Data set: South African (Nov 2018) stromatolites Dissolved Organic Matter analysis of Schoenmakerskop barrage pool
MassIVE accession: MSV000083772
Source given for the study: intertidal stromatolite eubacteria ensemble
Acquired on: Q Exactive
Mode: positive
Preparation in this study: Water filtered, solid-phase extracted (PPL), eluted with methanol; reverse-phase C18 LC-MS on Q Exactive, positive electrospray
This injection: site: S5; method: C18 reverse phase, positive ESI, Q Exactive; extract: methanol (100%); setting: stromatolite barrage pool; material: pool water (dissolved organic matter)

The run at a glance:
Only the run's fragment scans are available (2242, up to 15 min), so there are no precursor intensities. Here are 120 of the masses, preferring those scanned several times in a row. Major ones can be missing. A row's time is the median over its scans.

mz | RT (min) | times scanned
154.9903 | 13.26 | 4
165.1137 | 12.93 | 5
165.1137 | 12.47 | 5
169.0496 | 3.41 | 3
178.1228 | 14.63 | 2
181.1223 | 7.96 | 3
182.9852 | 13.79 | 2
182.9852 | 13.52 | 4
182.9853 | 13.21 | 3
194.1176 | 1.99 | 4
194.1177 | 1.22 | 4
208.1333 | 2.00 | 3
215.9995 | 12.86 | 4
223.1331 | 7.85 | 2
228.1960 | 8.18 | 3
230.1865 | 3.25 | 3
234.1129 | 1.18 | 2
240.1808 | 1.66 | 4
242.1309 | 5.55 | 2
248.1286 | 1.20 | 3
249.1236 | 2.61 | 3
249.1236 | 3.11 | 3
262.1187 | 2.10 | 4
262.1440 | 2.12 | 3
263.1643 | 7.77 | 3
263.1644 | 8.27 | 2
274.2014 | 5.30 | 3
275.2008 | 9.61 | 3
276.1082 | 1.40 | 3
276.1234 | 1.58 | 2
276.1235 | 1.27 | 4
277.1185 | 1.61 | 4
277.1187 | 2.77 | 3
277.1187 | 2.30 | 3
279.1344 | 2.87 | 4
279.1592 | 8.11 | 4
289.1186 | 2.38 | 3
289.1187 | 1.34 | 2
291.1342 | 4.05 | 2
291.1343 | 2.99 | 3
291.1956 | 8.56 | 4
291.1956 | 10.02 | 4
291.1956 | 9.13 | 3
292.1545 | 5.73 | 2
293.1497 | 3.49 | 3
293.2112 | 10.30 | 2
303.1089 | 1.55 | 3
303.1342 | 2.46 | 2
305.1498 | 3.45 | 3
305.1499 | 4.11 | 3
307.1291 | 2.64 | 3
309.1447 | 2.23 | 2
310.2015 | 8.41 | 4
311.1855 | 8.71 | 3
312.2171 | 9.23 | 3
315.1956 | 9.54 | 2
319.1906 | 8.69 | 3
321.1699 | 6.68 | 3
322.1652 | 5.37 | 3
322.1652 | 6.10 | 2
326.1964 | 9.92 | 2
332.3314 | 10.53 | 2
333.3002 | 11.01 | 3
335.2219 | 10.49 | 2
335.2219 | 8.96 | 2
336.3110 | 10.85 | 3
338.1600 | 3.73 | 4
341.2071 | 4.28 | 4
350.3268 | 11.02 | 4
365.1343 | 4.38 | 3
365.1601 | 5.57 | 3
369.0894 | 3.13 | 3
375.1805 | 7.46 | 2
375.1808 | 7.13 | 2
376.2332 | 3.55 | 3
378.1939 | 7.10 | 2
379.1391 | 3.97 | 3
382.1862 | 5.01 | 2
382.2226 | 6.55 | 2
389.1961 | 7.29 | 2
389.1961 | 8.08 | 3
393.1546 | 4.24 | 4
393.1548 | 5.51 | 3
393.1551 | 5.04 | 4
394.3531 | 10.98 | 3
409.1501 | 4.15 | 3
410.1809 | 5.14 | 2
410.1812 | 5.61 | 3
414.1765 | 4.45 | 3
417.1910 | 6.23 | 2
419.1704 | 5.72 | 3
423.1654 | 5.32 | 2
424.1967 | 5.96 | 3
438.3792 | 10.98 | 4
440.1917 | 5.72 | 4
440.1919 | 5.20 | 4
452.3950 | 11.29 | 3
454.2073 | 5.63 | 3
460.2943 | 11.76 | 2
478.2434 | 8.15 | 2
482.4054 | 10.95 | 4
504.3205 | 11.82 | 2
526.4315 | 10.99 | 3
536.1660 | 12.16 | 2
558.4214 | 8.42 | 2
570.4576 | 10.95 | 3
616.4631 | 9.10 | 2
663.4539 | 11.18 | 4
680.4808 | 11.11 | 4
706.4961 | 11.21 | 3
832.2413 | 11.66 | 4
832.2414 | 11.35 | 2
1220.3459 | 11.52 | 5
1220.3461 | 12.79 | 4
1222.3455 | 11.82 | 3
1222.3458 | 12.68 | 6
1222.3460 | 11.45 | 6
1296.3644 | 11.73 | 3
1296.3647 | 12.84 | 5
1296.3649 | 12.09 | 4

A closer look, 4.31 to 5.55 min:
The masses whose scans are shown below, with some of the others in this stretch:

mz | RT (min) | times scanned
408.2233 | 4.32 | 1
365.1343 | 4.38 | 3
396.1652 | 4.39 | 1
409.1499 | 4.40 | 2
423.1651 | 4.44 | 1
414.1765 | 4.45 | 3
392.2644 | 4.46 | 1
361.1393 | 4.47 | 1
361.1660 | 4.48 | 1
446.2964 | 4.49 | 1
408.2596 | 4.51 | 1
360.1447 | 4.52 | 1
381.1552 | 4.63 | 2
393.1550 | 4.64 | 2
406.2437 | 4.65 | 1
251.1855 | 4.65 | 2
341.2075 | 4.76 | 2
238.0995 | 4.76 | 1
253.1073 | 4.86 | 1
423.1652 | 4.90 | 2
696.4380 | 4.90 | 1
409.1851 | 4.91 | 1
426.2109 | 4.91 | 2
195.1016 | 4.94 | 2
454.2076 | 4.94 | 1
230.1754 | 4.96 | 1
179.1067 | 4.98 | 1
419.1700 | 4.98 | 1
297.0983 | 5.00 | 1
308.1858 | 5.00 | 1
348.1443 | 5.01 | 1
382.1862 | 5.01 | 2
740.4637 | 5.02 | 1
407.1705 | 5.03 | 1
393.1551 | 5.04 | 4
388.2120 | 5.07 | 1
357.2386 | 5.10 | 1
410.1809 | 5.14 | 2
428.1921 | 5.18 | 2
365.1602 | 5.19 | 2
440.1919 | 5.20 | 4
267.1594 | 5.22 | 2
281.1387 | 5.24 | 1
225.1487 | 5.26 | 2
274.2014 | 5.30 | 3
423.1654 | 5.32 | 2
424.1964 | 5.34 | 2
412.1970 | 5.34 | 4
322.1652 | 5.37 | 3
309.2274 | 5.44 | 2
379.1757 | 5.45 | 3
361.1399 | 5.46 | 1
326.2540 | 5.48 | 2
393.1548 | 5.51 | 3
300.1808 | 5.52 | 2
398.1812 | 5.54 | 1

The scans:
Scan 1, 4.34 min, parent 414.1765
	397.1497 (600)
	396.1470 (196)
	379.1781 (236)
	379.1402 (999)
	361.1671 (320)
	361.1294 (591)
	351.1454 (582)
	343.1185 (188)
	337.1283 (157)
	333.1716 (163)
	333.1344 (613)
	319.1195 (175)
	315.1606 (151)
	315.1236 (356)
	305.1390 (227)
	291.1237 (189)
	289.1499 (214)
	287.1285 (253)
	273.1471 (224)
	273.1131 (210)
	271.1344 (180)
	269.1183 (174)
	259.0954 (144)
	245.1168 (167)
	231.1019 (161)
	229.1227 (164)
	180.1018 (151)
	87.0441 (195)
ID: Likely formula C19H24O9 ([M+NH4]+, ion C19H28NO9+).

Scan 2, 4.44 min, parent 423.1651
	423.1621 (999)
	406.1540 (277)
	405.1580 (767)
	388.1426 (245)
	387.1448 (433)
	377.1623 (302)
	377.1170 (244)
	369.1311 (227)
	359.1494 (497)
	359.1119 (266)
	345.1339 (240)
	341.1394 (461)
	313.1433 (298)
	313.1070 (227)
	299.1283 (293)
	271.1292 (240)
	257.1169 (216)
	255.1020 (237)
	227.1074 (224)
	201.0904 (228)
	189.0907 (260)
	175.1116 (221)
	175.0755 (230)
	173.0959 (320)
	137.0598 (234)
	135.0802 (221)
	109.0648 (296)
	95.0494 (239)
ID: Mass differences fit 2 H2O to 387.1448, CH2O2 + H2O to 359.1494. By mass alone: 137.0598 C8H9O2+, 109.0648 C7H9O+, 95.0494 C6H7O+.

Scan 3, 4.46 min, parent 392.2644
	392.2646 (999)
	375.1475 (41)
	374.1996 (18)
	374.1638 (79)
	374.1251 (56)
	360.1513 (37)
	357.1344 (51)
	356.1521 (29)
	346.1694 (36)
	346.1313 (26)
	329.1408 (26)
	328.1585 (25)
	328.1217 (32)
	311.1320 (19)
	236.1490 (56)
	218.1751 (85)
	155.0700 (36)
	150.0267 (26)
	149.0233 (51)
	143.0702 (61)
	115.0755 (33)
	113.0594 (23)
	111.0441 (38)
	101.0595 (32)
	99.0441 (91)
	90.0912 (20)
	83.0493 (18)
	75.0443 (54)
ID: By mass alone: 155.0700 C8H11O3+, 143.0702 C7H11O3+, 115.0755 C6H11O2+, 113.0594 C6H9O2+, 111.0441 C6H7O2+, 101.0595 C5H9O2+, 99.0441 C5H7O2+, 90.0912 C4H12NO+, 83.0493 C5H7O+, 75.0443 C3H7O2+.

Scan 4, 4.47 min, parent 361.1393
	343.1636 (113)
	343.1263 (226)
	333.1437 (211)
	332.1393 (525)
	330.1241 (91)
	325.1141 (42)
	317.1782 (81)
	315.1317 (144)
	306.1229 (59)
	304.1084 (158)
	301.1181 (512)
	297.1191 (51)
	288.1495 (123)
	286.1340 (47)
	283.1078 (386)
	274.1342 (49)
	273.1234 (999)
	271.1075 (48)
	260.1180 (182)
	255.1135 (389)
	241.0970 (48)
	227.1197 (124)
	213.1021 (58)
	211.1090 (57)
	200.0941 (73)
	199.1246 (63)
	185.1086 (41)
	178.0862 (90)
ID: Tentative composition C18H21N2O6+. Estimated probability 0.65.
Peak assignments: 178.0862 = C10H12NO2+ | 213.1021 = C13H13N2O+ | 241.0970 = C14H13N2O2+ | 255.1135 = C15H15N2O2+ | 271.1075 = C15H15N2O3+ loss of C3H6O3 | 273.1234 = C15H17N2O3+ loss of C3H4O3 | 283.1078 = C16H15N2O3+ loss of C2H6O3 | 301.1181 = C16H17N2O4+ loss of C2H4O2

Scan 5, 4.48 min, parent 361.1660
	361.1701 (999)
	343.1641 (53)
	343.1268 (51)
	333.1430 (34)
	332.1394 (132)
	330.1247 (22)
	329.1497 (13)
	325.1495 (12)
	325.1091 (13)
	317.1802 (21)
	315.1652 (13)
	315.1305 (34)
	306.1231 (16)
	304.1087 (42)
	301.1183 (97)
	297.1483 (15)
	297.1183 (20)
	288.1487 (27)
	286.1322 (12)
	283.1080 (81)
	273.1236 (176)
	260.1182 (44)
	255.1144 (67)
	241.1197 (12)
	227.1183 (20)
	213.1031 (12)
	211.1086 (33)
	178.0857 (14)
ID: Likely metal adduct ion. Estimated probability 0.56.

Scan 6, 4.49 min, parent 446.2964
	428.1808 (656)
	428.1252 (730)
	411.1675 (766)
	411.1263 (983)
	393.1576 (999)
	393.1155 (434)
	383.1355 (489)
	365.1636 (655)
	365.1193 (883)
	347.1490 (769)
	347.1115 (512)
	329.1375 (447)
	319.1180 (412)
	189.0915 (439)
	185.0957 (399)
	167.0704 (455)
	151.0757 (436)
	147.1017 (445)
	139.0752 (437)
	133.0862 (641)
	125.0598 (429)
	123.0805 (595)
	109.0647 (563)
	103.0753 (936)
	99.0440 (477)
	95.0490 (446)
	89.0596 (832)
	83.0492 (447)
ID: The ion is C19H44NO10+. Estimated probability 0.98. Likely class: Organooxygen compounds. This scan alone may not settle the call.
Peak assignments: 83.0492 = C5H7O+ | 89.0596 = C4H9O2+ | 95.0490 = C6H7O+ | 99.0440 = C5H7O2+ | 103.0753 = C5H11O2+ | 109.0647 = C7H9O+ | 125.0598 = C7H9O2+ | 133.0862 = C6H13O3+ | 139.0752 = C8H11O2+ | 147.1017 = C7H15O3+ | 151.0757 = C9H11O2+ | 167.0704 = C9H11O3+ | 185.0957 = C13H13O+ | 189.0915 = C12H13O2+

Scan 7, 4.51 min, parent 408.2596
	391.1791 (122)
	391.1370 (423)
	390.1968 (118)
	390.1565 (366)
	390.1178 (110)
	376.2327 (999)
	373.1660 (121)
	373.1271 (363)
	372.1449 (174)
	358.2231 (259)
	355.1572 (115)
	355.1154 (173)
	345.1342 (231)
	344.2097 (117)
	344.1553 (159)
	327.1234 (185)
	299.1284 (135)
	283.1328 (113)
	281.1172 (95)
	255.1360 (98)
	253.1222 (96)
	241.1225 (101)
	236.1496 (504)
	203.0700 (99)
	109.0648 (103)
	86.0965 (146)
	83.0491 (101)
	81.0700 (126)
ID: Tentative composition C19H38NO8+. This spectrum alone may not be enough to confirm it.

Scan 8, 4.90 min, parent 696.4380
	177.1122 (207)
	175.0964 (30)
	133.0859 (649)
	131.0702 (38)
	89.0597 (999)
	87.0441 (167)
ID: Likely HO-PEG15-OH, OCCOCCOCCOCCOCCOCCOCCOCCOCCOCCOCCOCCOCCOCCOCCO (C30H62O16, [M+NH4]+). Estimated probability 0.89. Likely class: Organooxygen compounds.
Peak assignments: 87.0441 = C4H7O2+ | 89.0597 = C4H9O2+ (*CCOCCO) | 133.0859 = C6H13O3+ (*CCOCCOCCO) | 177.1122 = C8H17O4+ (*CCOCCOCCOCCO)
Possible structures for C30H62O16 [M+NH4]+ (probability): HO-PEG15-OH, OCCOCCOCCOCCOCCOCCOCCOCCOCCOCCOCCOCCOCCOCCOCCO 0.89 | none of these 0.11

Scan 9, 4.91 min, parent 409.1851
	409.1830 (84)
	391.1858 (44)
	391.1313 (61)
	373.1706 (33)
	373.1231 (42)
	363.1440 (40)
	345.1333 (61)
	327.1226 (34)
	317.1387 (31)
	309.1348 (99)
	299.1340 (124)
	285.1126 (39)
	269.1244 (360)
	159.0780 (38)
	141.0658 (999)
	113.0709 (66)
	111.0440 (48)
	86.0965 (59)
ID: Tentative composition C21H29O8+. This spectrum alone may not be enough to confirm it. Much of the strong signal is not assigned to this ion.

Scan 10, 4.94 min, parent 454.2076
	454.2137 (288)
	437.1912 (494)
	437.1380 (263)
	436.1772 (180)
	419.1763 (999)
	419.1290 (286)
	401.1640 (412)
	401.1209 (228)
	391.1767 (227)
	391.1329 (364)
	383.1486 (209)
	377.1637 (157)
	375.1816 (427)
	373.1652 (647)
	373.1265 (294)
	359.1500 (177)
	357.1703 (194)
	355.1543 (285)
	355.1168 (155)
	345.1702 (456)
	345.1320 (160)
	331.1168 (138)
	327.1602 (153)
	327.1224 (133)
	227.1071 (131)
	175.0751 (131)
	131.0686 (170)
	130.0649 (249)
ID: The ion is C22H32NO9+.

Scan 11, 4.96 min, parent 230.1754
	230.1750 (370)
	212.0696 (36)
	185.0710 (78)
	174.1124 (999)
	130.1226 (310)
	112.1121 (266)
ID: Likely Icaridin, CCC(C)OC(=O)N1CCCCC1CCO (C12H23NO3, [M+H]+). Estimated probability 0.81. Likely class: Piperidines.
Peak assignments: 112.1121 = C7H14N+ | 130.1226 = C7H16NO+ (*N1CCCCC1CCO) | 174.1124 = C8H16NO3+ (*OC(=O)N1CCCCC1CCO) | 230.1750 = C12H24NO3+ (precursor)
Possible structures for C12H23NO3 [M+H]+ (probability): Icaridin, CCC(C)OC(=O)N1CCCCC1CCO 0.81 | none of these 0.19

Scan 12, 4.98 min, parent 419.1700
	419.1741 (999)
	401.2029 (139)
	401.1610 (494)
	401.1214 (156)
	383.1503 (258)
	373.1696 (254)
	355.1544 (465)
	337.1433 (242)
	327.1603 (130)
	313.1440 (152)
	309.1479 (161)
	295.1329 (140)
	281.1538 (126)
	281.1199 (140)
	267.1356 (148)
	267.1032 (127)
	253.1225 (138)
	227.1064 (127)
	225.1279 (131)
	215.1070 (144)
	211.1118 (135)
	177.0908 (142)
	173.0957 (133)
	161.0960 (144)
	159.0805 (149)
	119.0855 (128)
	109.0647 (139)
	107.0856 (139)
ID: Mass differences fit CH2O2 + H2O to 355.1544. By mass alone: 173.0957 C12H13O+, 119.0855 C9H11+, 109.0647 C7H9O+, 107.0856 C8H11+.

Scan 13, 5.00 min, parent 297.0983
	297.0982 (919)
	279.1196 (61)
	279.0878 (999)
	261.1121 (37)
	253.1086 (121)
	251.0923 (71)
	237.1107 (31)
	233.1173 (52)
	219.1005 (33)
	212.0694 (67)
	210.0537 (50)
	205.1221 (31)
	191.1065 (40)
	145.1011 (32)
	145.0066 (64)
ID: [M+H]+ of C15H12N4O3; best candidate, uncertain: 4-Carboxynevirapine, O=C1Nc2c(C(=O)O)ccnc2N(C2CC2)c2ncccc21. Estimated probability 0.57.
Peak assignments: 251.0923 = C14H11N4O+ loss of CH2O2 | 253.1086 = C14H13N4O+ loss of CO2 | 279.0878 = C15H11N4O2+ loss of H2O | 297.0982 = C15H13N4O3+ (precursor)
Possible structures for C15H12N4O3 [M+H]+ (probability): 4-Carboxynevirapine, O=C1Nc2c(C(=O)O)ccnc2N(C2CC2)c2ncccc21 0.57 | none of these 0.43

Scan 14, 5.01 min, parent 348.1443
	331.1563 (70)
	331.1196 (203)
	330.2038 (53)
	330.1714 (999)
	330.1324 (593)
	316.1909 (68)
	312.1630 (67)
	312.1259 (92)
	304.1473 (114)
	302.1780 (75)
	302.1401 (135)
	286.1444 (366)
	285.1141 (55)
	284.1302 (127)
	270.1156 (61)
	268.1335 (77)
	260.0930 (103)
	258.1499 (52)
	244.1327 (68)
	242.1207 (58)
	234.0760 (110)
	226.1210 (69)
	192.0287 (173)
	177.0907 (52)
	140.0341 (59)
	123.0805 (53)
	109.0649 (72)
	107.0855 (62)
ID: Mass differences fit H2O to 330.1324. By mass alone: 140.0341 C6H6NO3+, 109.0649 C7H9O+, 107.0855 C8H11+.

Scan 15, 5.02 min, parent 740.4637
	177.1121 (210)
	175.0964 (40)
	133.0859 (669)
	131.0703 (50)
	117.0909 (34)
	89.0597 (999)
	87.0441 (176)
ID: Likely HO-PEG16-OH, OCCOCCOCCOCCOCCOCCOCCOCCOCCOCCOCCOCCOCCOCCOCCOCCO (C32H66O17, [M+NH4]+). Estimated probability 0.83. Likely class: Organooxygen compounds.
Peak assignments: 87.0441 = C4H7O2+ | 89.0597 = C4H9O2+ (*CCOCCO) | 131.0703 = C6H11O3+ | 133.0859 = C6H13O3+ (*CCOCCOCCO) | 177.1121 = C8H17O4+ (*CCOCCOCCOCCO)
Possible structures for C32H66O17 [M+NH4]+ (probability): HO-PEG16-OH, OCCOCCOCCOCCOCCOCCOCCOCCOCCOCCOCCOCCOCCOCCOCCOCCO 0.83 | none of these 0.17

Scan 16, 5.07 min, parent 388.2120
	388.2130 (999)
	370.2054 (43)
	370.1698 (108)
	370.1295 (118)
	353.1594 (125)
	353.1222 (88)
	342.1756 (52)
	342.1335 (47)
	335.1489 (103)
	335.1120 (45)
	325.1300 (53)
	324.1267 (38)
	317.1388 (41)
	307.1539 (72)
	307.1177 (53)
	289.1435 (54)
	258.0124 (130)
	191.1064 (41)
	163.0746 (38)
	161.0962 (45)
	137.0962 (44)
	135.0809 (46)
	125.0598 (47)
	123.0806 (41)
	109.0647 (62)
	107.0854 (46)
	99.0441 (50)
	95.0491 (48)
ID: By mass alone: 137.0962 C9H13O+, 125.0598 C7H9O2+, 109.0647 C7H9O+, 107.0854 C8H11+, 99.0441 C5H7O2+, 95.0491 C6H7O+.

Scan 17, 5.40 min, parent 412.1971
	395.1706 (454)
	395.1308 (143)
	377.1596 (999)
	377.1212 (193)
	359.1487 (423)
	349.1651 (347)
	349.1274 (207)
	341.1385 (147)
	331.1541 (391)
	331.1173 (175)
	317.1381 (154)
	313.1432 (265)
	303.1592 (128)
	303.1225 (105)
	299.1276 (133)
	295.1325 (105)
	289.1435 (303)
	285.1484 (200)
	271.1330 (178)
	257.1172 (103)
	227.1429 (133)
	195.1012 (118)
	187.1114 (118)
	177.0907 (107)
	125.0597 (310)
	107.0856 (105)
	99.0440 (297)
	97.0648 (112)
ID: Likely formula C20H26O8 ([M+NH4]+, ion C20H30NO8+). Estimated probability 0.94.
Peak assignments: 97.0648 = C6H9O+ | 99.0440 = C5H7O2+ | 107.0856 = C8H11+ | 125.0597 = C7H9O2+ | 177.0907 = C11H13O2+ | 187.1114 = C13H15O+ | 195.1012 = C11H15O3+ | 227.1429 = C16H19O+ | 271.1330 = C17H19O3+ | 285.1484 = C18H21O3+ | 289.1435 = C17H21O4+ | 295.1325 = C19H19O3+ | 299.1276 = C18H19O4+ | 303.1225 = C17H19O5+ | 303.1592 = C18H23O4+ | 313.1432 = C19H21O4+ | 317.1381 = C18H21O5+ | 331.1173 = C18H19O6+ | 331.1541 = C19H23O5+ | 341.1385 = C20H21O5+ | 349.1274 = C18H21O7+ | 349.1651 = C19H25O6+ loss of CH5NO2 | 359.1487 = C20H23O6+ loss of 2 H2O + NH3 | 377.1596 = C20H25O7+ loss of H2O + NH3 | 395.1706 = C20H27O8+ loss of NH3

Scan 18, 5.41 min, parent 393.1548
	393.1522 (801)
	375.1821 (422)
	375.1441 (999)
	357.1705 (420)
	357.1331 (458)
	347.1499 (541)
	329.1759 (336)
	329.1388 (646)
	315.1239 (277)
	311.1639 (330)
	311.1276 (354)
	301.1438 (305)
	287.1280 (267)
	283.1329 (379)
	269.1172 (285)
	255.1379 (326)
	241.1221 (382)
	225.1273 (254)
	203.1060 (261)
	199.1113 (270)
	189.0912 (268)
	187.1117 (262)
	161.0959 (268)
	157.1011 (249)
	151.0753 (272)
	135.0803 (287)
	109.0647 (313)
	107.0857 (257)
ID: Likely formula C20H24O8 ([M+H]+, ion C20H25O8+). Estimated probability 0.85.
Peak assignments: 107.0857 = C8H11+ | 109.0647 = C7H9O+ | 151.0753 = C9H11O2+ | 157.1011 = C12H13+ | 161.0959 = C11H13O+ | 187.1117 = C13H15O+ | 189.0912 = C12H13O2+ | 199.1113 = C14H15O+ | 203.1060 = C13H15O2+ | 225.1273 = C16H17O+ | 241.1221 = C16H17O2+ | 255.1379 = C17H19O2+ | 269.1172 = C17H17O3+ | 283.1329 = C18H19O3+ | 287.1280 = C17H19O4+ | 301.1438 = C18H21O4+ loss of C2H4O4 | 311.1276 = C19H19O4+ | 329.1388 = C19H21O5+ loss of CH2O2 + H2O | 347.1499 = C19H23O6+ loss of CH2O2 | 357.1331 = C20H21O6+ loss of 2 H2O | 375.1441 = C20H23O7+ loss of H2O | 393.1522 = C20H25O8+ (precursor)

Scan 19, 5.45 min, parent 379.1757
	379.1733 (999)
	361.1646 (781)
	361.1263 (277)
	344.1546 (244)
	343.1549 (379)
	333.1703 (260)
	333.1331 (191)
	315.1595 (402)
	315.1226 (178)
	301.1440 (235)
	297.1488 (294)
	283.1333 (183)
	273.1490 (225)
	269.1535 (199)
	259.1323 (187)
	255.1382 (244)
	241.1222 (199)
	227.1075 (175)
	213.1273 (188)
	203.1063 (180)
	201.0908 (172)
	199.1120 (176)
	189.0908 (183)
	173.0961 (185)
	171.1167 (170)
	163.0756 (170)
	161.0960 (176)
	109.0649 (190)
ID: Likely formula C20H26O7 ([M+H]+, ion C20H27O7+). Estimated probability 0.94.
Peak assignments: 109.0649 = C7H9O+ | 161.0960 = C11H13O+ | 163.0756 = C10H11O2+ | 171.1167 = C13H15+ | 173.0961 = C12H13O+ | 189.0908 = C12H13O2+ | 199.1120 = C14H15O+ | 201.0908 = C13H13O2+ | 203.1063 = C13H15O2+ | 213.1273 = C15H17O+ | 227.1075 = C15H15O2+ | 241.1222 = C16H17O2+ | 255.1382 = C17H19O2+ | 259.1323 = C16H19O3+ | 269.1535 = C18H21O2+ | 273.1490 = C17H21O3+ | 283.1333 = C18H19O3+ | 297.1488 = C19H21O3+ | 301.1440 = C18H21O4+ loss of C2H6O3 | 315.1226 = C18H19O5+ | 315.1595 = C19H23O4+ loss of CH2O2 + H2O | 333.1331 = C18H21O6+ loss of C2H6O | 333.1703 = C19H25O5+ loss of CH2O2 | 343.1549 = C20H23O5+ loss of 2 H2O | 361.1646 = C20H25O6+ loss of H2O | 379.1733 = C20H27O7+ (precursor)

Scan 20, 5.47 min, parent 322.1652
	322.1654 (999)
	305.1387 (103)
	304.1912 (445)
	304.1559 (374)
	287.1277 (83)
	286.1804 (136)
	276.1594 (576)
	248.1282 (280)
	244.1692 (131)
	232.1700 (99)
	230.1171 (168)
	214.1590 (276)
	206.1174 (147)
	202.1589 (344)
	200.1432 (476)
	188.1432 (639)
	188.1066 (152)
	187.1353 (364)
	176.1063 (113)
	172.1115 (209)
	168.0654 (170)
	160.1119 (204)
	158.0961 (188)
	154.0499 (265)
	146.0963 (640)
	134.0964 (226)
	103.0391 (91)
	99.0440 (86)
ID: Likely formula C17H23NO5 ([M+H]+, ion C17H24NO5+). Estimated probability 0.92.
Peak assignments: 99.0440 = C5H7O2+ | 103.0391 = C4H7O3+ | 134.0964 = C9H12N+ | 146.0963 = C10H12N+ | 154.0499 = C7H8NO3+ | 158.0961 = C11H12N+ | 160.1119 = C11H14N+ | 168.0654 = C8H10NO3+ | 172.1115 = C12H14N+ | 176.1063 = C11H14NO+ | 187.1353 = C13H17N+• | 188.1066 = C12H14NO+ | 188.1432 = C13H18N+ | 200.1432 = C14H18N+ | 202.1589 = C14H20N+ | 206.1174 = C12H16NO2+ | 214.1590 = C15H20N+ | 230.1171 = C14H16NO2+ loss of C3H8O3 | 232.1700 = C15H22NO+ loss of C2H2O4 | 244.1692 = C16H22NO+ loss of CH2O4 | 248.1282 = C14H18NO3+ loss of C3H6O2 | 276.1594 = C16H22NO3+ loss of CH2O2 | 287.1277 = C17H19O4+ loss of H2O + NH3 | 305.1387 = C17H21O5+ loss of NH3 | 322.1654 = C17H24NO5+ (precursor)

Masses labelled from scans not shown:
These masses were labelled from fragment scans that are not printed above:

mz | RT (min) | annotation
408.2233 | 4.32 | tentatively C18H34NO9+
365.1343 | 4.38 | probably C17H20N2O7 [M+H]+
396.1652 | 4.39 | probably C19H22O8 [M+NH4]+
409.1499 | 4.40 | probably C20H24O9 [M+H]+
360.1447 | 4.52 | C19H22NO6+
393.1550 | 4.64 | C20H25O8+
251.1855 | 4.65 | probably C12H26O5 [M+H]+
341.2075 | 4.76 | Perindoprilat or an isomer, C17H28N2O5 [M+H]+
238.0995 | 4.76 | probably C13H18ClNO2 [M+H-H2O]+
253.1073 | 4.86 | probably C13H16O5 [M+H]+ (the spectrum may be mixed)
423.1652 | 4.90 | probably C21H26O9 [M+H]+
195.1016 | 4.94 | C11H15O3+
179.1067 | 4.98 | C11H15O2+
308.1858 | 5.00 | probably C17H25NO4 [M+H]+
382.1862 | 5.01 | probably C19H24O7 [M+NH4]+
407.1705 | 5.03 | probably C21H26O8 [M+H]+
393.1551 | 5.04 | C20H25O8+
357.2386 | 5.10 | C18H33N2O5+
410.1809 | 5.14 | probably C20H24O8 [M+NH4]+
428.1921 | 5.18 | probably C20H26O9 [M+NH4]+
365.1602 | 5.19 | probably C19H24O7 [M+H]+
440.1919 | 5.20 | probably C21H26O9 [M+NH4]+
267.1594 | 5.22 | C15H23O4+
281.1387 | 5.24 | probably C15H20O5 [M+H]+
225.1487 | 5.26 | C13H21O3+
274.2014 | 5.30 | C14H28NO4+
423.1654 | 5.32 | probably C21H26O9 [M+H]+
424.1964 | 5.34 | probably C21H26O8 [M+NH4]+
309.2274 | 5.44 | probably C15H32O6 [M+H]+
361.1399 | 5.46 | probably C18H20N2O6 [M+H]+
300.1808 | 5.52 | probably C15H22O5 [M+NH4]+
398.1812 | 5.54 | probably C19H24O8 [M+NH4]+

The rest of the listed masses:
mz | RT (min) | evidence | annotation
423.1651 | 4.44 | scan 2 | unassigned
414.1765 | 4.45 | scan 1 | probably C19H24O9 [M+NH4]+
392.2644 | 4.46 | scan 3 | unassigned
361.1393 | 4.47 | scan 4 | tentatively C18H21N2O6+
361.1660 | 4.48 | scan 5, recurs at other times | probably a metal adduct ion (perhaps background, or a peak's tail)
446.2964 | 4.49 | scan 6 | probably C19H44NO10+, in a PEG-type series, so probably a contaminant
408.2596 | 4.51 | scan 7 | tentatively C19H38NO8+
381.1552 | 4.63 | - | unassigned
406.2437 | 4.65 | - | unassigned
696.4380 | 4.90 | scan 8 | likely HO-PEG15-OH, C30H62O16 [M+NH4]+, usually a lab contaminant
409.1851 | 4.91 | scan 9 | tentatively C21H29O8+ (the spectrum may be mixed)
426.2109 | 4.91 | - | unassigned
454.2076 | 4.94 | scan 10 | probably C22H32NO9+
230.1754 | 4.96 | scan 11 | likely Icaridin, C12H23NO3 [M+H]+
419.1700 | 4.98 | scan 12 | unassigned
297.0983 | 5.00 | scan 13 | tentatively 4-Carboxynevirapine, C15H12N4O3 [M+H]+
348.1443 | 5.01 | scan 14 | unassigned
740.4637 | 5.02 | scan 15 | likely HO-PEG16-OH, C32H66O17 [M+NH4]+, usually a lab contaminant
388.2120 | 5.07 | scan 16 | unassigned
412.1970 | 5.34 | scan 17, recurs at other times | probably C20H26O8 [M+NH4]+ (perhaps background, or a peak's tail)
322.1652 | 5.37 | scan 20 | probably C17H23NO5 [M+H]+
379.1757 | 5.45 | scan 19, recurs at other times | probably C20H26O7 [M+H]+ (perhaps background, or a peak's tail)
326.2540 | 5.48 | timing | probably [M+NH4]+ of the molecule that gives 309.2274 (C15H32O6)
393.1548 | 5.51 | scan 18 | probably C20H24O8 [M+H]+

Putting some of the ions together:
- At 5.44 min, 2 masses probably come from one molecule, C15H32O6: 309.2274 [M+H]+ and 326.2540 [M+NH4]+.